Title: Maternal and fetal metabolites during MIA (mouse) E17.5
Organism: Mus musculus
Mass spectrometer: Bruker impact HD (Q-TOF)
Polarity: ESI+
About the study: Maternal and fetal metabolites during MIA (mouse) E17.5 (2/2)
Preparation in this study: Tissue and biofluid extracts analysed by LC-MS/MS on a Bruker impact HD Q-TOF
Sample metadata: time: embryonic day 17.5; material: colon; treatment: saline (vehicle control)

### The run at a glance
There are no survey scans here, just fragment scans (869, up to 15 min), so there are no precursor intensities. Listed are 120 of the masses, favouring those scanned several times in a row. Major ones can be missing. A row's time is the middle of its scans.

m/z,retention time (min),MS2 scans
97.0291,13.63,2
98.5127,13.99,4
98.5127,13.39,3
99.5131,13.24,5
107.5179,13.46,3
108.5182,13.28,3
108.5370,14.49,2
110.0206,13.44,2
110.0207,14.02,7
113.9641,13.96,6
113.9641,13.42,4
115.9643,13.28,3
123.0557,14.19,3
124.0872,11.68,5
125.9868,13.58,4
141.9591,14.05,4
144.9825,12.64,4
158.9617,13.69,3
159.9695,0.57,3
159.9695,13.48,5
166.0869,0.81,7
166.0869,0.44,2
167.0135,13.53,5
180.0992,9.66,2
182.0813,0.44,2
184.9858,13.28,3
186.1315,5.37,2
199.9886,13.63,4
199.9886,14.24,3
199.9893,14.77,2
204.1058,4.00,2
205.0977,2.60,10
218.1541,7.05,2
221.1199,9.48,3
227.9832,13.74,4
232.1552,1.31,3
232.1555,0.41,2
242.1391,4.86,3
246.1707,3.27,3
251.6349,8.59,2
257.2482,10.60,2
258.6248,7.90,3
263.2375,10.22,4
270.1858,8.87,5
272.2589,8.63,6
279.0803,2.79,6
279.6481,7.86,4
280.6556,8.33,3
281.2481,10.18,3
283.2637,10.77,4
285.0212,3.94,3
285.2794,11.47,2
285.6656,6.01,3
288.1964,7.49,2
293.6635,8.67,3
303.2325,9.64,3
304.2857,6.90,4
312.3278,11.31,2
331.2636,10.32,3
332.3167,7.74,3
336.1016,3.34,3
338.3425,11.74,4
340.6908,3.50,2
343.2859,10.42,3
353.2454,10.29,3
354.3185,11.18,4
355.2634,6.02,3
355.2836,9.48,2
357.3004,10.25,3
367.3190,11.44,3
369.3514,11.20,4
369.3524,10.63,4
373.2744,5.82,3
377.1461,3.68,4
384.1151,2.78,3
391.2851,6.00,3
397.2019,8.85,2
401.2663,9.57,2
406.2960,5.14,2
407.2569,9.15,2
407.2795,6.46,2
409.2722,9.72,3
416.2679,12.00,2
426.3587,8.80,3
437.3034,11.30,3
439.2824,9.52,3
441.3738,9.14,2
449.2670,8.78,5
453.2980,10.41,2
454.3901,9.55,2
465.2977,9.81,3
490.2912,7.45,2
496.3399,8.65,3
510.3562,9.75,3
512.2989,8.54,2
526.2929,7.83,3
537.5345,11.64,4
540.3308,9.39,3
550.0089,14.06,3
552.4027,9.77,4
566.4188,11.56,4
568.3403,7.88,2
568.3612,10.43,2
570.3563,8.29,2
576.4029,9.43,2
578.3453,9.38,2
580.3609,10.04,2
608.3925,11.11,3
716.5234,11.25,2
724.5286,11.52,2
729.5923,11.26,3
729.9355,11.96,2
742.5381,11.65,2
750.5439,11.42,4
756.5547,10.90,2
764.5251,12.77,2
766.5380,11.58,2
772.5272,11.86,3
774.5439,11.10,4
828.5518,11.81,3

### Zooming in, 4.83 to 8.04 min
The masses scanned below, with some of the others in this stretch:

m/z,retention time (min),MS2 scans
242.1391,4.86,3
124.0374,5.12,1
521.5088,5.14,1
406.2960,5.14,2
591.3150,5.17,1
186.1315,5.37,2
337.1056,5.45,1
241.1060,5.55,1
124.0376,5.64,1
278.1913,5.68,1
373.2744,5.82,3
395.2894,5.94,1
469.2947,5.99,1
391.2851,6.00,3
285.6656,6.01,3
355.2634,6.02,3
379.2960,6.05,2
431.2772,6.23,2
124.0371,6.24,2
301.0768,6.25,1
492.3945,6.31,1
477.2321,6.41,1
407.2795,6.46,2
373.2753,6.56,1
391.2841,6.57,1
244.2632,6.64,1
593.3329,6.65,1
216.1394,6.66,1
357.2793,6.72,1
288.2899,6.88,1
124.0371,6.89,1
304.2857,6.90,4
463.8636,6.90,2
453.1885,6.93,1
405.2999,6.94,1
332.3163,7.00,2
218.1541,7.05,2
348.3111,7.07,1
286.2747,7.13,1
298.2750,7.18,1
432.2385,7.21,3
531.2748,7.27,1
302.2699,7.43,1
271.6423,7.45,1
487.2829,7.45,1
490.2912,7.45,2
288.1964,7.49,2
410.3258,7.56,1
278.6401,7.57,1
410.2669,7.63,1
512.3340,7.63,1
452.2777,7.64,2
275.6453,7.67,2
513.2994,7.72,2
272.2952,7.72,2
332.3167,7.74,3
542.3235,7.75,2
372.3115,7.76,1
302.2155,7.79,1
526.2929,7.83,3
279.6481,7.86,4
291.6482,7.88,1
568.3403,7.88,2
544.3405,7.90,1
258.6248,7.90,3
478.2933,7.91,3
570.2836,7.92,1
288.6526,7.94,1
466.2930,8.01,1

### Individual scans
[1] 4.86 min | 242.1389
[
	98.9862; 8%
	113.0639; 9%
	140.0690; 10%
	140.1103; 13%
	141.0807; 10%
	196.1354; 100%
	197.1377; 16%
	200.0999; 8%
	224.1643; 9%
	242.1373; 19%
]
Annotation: Ion formula C12H20NO4+; adduct and structure open.

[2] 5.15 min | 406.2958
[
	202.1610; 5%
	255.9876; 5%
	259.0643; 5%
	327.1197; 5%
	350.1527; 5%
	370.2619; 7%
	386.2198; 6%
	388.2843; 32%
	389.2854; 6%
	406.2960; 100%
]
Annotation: Ion formula probably C24H40NO4+.

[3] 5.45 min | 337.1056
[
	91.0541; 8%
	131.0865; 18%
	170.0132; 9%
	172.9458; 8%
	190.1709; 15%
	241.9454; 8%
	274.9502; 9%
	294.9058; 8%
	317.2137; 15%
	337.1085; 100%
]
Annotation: Small ions: 131.0865 C10H11+, 91.0541 C7H7+. Commonly read as 91.0541 (benzyl or tropylium), though other structures fit.

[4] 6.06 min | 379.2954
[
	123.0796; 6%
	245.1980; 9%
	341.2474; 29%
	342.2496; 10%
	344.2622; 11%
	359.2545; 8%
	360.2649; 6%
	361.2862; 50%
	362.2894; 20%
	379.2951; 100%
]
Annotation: Ion formula probably C22H39N2O3+.

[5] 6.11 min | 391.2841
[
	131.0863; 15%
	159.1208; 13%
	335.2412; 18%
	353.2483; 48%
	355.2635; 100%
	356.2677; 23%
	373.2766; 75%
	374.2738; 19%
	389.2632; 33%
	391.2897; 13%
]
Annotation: Likely formula C24H38O4 ([M+H]+, ion C24H39O4+). This scan alone may not settle the call.
Chance of each structure for C24H38O4 [M+H]+:
- 7alpha-hydroxy-3-oxo-5beta-cholan-24-oate, CC(CCC(=O)O)C1CCC2C3C(O)CC4CC(=O)CCC4(C)C3CCC12C, p=28%
- CC(CCC(=O)O)C1CCC2C3CC(=O)C4CC(O)CCC4(C)C3CCC12C, p=10%
- 12alpha-hydroxy-3-oxo-5beta-cholan-24-oate, CC(CCC(=O)O)C1CCC2C3CCC4CC(=O)CCC4(C)C3CC(O)C12C, p=9%
- 3beta-Hydroxy-11-oxo-5beta-cholan-24-oic Acid, CC(CCC(=O)O)C1CCC2C3CCC4CC(O)CCC4(C)C3C(=O)CC12C, p=5%
- CC(CC(=O)O)C1CCC2C3CCC4CC(OC=O)CCC4(C)C3CCC12C (in silico), p=3%
- other, p=45%
Peak assignments:
- 131.0863 = C10H11+
- 355.2635 = C24H35O2+ loss of 2 H2O
- 373.2766 = C24H37O3+ loss of H2O
- 391.2897 = precursor

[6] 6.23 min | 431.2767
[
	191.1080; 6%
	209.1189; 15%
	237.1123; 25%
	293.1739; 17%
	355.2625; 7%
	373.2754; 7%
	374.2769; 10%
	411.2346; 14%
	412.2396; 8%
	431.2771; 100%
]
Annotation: Ion formula probably C24H40NaO5+.
Peak assignments:
- 191.1080 = C12H15O2+
- 209.1189 = C12H17O3+
- 237.1123 = C13H17O4+
- 293.1739 = C15H26NaO4+
- 355.2625 = C22H36NaO2+ loss of C2H4O3
- 373.2754 = C24H37O3+
- 431.2771 = precursor

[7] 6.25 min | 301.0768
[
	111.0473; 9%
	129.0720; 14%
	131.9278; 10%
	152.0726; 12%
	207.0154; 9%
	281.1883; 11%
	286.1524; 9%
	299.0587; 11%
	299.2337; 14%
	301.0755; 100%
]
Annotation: Ion formula probably C18H15NaOP+. Another ion of the same compound would help confirm this.

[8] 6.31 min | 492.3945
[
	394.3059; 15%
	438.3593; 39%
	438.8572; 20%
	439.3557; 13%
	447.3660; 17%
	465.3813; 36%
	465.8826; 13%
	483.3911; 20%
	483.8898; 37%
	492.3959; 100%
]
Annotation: Unknown.

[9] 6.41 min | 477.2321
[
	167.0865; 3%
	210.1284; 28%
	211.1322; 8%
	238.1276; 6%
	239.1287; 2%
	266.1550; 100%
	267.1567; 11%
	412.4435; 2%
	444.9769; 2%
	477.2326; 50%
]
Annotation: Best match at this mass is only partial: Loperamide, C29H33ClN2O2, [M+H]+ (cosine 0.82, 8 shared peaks).

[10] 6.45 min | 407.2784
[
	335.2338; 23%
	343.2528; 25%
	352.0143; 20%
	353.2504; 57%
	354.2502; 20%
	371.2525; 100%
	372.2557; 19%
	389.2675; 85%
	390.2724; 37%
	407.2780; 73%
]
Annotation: Mass differences fit H2O to 389.2675.

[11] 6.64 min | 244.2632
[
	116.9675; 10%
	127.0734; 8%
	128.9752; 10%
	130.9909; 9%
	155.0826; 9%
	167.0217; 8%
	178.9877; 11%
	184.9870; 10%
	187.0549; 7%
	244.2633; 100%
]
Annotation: Ion formula probably C15H34NO+. This scan alone may not settle the call.

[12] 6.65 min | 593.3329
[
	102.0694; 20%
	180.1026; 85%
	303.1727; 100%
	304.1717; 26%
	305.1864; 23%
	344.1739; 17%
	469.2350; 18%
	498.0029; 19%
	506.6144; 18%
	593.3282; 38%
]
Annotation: Likely formula C33H44N4O6 ([M+H]+, ion C33H45N4O6+).

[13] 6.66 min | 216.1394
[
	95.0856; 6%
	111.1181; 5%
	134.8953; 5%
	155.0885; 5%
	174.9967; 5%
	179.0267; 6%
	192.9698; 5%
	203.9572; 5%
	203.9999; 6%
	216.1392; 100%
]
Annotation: Ion formula probably C14H18NO+. This scan alone may not settle the call.

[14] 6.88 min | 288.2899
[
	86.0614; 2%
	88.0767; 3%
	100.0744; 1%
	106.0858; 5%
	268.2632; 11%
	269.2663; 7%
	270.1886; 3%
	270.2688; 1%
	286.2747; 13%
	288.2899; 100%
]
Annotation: Ion formula C17H38NO2+; adduct and structure open. This scan alone may not settle the call.

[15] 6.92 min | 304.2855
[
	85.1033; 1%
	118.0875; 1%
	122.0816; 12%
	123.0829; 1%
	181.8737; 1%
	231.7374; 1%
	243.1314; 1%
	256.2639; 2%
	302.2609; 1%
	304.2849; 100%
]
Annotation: Ion formula probably C17H38NO3+. This scan alone may not settle the call.
Peak assignments:
- 118.0875 = C5H12NO2+
- 122.0816 = C4H12NO3+
- 256.2639 = C16H34NO+ loss of CH4O2
- 304.2849 = precursor

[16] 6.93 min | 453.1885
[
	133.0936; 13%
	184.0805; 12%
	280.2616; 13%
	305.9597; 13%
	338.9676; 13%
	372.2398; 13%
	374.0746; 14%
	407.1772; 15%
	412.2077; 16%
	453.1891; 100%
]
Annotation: Ion formula probably C24H30NaO7+. Another ion of the same compound would help confirm this. Some main peaks are unassigned, so the spectrum may be mixed.

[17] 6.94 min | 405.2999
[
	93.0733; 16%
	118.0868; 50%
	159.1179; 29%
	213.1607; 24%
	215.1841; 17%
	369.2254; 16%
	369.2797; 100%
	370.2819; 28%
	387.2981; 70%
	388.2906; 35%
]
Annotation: Ion formula probably C25H41O4+. Some main peaks are unassigned, so the spectrum may be mixed.

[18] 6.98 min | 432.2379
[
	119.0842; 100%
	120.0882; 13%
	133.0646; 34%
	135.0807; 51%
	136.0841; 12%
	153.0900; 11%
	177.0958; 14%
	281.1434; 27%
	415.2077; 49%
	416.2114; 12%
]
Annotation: Ion formula probably C24H34NO6+.

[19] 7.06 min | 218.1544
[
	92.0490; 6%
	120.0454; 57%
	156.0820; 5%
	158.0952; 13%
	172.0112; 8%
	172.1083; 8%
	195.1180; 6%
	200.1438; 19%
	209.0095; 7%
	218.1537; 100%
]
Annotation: Likely formula C14H19NO ([M+H]+, ion C14H20NO+).
Peak assignments:
- 92.0490 = C6H6N+
- 120.0454 = C7H6NO+ loss of C7H14
- 156.0820 = C11H10N+
- 200.1438 = C14H18N+ loss of H2O
- 218.1537 = precursor

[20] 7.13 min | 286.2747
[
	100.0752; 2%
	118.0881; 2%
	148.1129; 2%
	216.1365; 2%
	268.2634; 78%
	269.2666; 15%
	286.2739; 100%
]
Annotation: Ion formula C17H36NO2+; adduct and structure open. This scan alone may not settle the call.
Chance of each structure for C17H35NO2 [M+H]+:
- 3-dehydro-15-methylhexadecasphinganine, CC(C)CCCCCCCCCCCC(=O)C(N)CO, p=8%
- other, p=92%
Peak assignments:
- 268.2634 = C17H34NO+ loss of H2O
- 286.2739 = precursor

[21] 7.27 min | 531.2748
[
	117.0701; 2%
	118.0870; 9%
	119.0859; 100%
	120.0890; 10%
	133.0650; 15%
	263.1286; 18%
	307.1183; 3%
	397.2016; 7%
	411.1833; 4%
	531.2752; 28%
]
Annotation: Small ions: 119.0859 C9H11+, 118.0870 C5H12NO2+.

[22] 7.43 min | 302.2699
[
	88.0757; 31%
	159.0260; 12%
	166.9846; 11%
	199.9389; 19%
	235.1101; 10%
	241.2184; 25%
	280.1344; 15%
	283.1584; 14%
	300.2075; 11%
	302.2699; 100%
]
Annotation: Ion formula probably C17H36NO3+.

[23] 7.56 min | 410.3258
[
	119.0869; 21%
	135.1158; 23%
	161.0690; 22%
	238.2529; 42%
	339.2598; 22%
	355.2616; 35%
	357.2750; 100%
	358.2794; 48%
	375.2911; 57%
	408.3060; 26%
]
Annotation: Ion formula C24H44NO4+; adduct and structure open. This scan alone may not settle the call. Some main peaks are unassigned, so the spectrum may be mixed.

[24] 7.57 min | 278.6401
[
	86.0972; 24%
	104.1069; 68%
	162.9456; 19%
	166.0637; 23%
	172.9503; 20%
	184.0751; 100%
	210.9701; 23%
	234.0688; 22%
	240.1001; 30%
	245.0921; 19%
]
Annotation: Not annotated.

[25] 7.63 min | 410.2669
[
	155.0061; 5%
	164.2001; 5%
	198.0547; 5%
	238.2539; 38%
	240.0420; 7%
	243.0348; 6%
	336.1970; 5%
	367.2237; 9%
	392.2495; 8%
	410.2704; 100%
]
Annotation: Ion formula probably C19H41NO6P+. This scan alone may not settle the call.

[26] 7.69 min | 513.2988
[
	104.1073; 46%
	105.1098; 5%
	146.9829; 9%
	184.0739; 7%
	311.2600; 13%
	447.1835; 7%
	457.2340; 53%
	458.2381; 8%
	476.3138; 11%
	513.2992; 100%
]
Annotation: Small ions: 104.1073 C5H14NO+. Commonly read as 104.1073 (choline), though other structures fit.

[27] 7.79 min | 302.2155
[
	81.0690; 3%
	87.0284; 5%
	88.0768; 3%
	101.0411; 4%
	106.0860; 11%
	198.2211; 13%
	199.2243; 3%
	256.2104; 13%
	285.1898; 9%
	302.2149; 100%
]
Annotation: Ion formula probably C16H32NO2S+.

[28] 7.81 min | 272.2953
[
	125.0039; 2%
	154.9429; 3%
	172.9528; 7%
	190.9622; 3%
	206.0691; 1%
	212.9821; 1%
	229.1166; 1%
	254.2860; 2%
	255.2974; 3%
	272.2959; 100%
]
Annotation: Ion formula probably C17H38NO+.

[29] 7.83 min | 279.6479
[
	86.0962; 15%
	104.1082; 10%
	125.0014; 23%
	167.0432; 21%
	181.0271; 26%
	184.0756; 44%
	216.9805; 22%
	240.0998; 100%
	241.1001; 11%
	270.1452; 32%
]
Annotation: Not annotated.

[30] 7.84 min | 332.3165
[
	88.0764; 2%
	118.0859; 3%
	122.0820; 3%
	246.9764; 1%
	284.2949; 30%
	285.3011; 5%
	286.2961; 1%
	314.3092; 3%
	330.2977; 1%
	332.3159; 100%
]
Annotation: Ion formula probably C19H42NO3+. This scan alone may not settle the call.
Peak assignments:
- 88.0764 = C4H10NO+
- 118.0859 = C5H12NO2+
- 122.0820 = C4H12NO3+
- 284.2949 = C18H38NO+ loss of CH4O2
- 332.3159 = precursor

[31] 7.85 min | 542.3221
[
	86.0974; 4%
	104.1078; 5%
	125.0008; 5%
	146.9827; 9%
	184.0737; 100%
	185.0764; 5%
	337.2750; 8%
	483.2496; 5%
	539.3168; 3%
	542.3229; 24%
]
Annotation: Ion formula probably C26H50NNaO7P+.
Peak assignments:
- 86.0974 = C5H12N+
- 104.1078 = C5H14NO+
- 146.9827 = C2H5NaO4P+
- 337.2750 = C21H37O3+
- 483.2496 = C23H41NaO7P+ loss of C3H9N

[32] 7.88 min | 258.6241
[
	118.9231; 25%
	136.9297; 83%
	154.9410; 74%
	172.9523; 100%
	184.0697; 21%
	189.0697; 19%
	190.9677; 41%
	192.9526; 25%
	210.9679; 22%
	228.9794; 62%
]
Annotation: Reads as inorganic or metal-containing ion.

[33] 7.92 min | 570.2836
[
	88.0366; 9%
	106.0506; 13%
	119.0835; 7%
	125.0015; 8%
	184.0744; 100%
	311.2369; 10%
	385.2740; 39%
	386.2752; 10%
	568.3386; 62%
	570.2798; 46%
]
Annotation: Tentatively the lipid LPS 22:6 (C28H44NO9P, [M+H]+).
Peak assignments:
- 106.0506 = C3H8NO3+
- 184.0744 = C5H15NO4P+
- 570.2798 = precursor

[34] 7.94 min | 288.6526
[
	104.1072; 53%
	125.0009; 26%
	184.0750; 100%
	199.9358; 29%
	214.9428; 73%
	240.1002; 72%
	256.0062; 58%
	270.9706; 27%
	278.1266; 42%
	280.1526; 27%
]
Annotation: Unknown.

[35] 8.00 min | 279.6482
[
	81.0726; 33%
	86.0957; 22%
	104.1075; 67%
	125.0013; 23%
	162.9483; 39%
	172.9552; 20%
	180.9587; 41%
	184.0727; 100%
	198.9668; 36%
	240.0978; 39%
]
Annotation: Not annotated.

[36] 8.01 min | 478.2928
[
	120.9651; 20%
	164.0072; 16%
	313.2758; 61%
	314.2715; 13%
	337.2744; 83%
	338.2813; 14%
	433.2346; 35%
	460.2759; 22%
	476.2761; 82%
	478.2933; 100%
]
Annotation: Ion formula probably C23H45NO7P+.
Peak assignments:
- 313.2758 = C19H37O3+
- 314.2715 = C18H36NO3+
- 337.2744 = C21H37O3+
- 478.2933 = precursor

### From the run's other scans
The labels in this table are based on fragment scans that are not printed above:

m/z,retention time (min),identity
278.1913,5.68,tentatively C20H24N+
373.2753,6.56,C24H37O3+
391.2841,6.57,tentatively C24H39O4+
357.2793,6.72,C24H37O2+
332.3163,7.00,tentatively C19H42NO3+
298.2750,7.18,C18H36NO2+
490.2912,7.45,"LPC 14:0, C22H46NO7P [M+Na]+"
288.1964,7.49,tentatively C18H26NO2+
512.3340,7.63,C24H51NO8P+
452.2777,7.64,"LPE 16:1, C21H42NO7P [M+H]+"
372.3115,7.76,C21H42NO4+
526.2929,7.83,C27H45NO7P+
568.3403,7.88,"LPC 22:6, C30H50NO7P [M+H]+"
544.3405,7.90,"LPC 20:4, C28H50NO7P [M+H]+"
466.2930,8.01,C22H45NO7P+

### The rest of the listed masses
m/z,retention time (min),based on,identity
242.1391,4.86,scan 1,probably C12H20NO4+
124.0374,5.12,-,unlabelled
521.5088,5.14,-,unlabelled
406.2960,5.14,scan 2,tentatively C24H40NO4+
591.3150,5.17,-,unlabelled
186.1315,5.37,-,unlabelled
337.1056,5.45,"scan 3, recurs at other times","unlabelled (perhaps background, or a peak's tail)"
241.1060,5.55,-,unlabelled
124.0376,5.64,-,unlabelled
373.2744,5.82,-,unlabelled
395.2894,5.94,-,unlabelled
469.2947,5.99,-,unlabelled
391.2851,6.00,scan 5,probably C24H38O4 [M+H]+
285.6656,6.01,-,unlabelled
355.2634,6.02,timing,probably [M+H-2H2O]+ of the molecule that gives 391.2851 (C24H38O4)
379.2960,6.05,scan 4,tentatively C22H39N2O3+
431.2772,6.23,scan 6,tentatively C24H40NaO5+
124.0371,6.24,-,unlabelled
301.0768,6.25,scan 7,tentatively C18H15NaOP+
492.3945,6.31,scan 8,unlabelled
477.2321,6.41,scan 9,unlabelled
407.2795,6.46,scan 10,unlabelled
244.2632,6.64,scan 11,tentatively C15H34NO+
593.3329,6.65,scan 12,probably C33H44N4O6 [M+H]+
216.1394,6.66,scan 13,tentatively C14H18NO+
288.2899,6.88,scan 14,probably C17H38NO2+
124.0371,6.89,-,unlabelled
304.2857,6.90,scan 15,tentatively C17H38NO3+
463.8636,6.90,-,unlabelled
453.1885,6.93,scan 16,tentatively C24H30NaO7+ (the spectrum may be mixed)
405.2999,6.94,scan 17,tentatively C25H41O4+ (the spectrum may be mixed)
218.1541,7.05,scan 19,probably C14H19NO [M+H]+
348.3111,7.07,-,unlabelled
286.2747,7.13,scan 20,probably C17H36NO2+
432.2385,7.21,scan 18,tentatively C24H34NO6+
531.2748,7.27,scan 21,unlabelled
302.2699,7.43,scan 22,tentatively C17H36NO3+
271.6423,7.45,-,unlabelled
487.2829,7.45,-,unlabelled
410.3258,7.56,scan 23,probably C24H44NO4+ (the spectrum may be mixed)
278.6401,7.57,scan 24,unlabelled
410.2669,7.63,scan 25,tentatively C19H41NO6P+
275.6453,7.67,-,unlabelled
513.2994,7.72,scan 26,unlabelled
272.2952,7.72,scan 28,tentatively C17H38NO+
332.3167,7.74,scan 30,tentatively C19H42NO3+
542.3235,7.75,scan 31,tentatively C26H50NNaO7P+
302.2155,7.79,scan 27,tentatively C16H32NO2S+
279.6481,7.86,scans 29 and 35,unlabelled
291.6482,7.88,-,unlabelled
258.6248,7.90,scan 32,probably an inorganic or metal-containing ion
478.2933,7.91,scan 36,tentatively C23H45NO7P+
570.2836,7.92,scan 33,"tentatively LPS 22:6, C28H44NO9P [M+H]+"
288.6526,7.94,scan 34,unlabelled

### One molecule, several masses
- At 6.00 min, 2 masses probably come from one molecule, C24H38O4: 391.2851 [M+H]+ and 355.2634 [M+H-2H2O]+.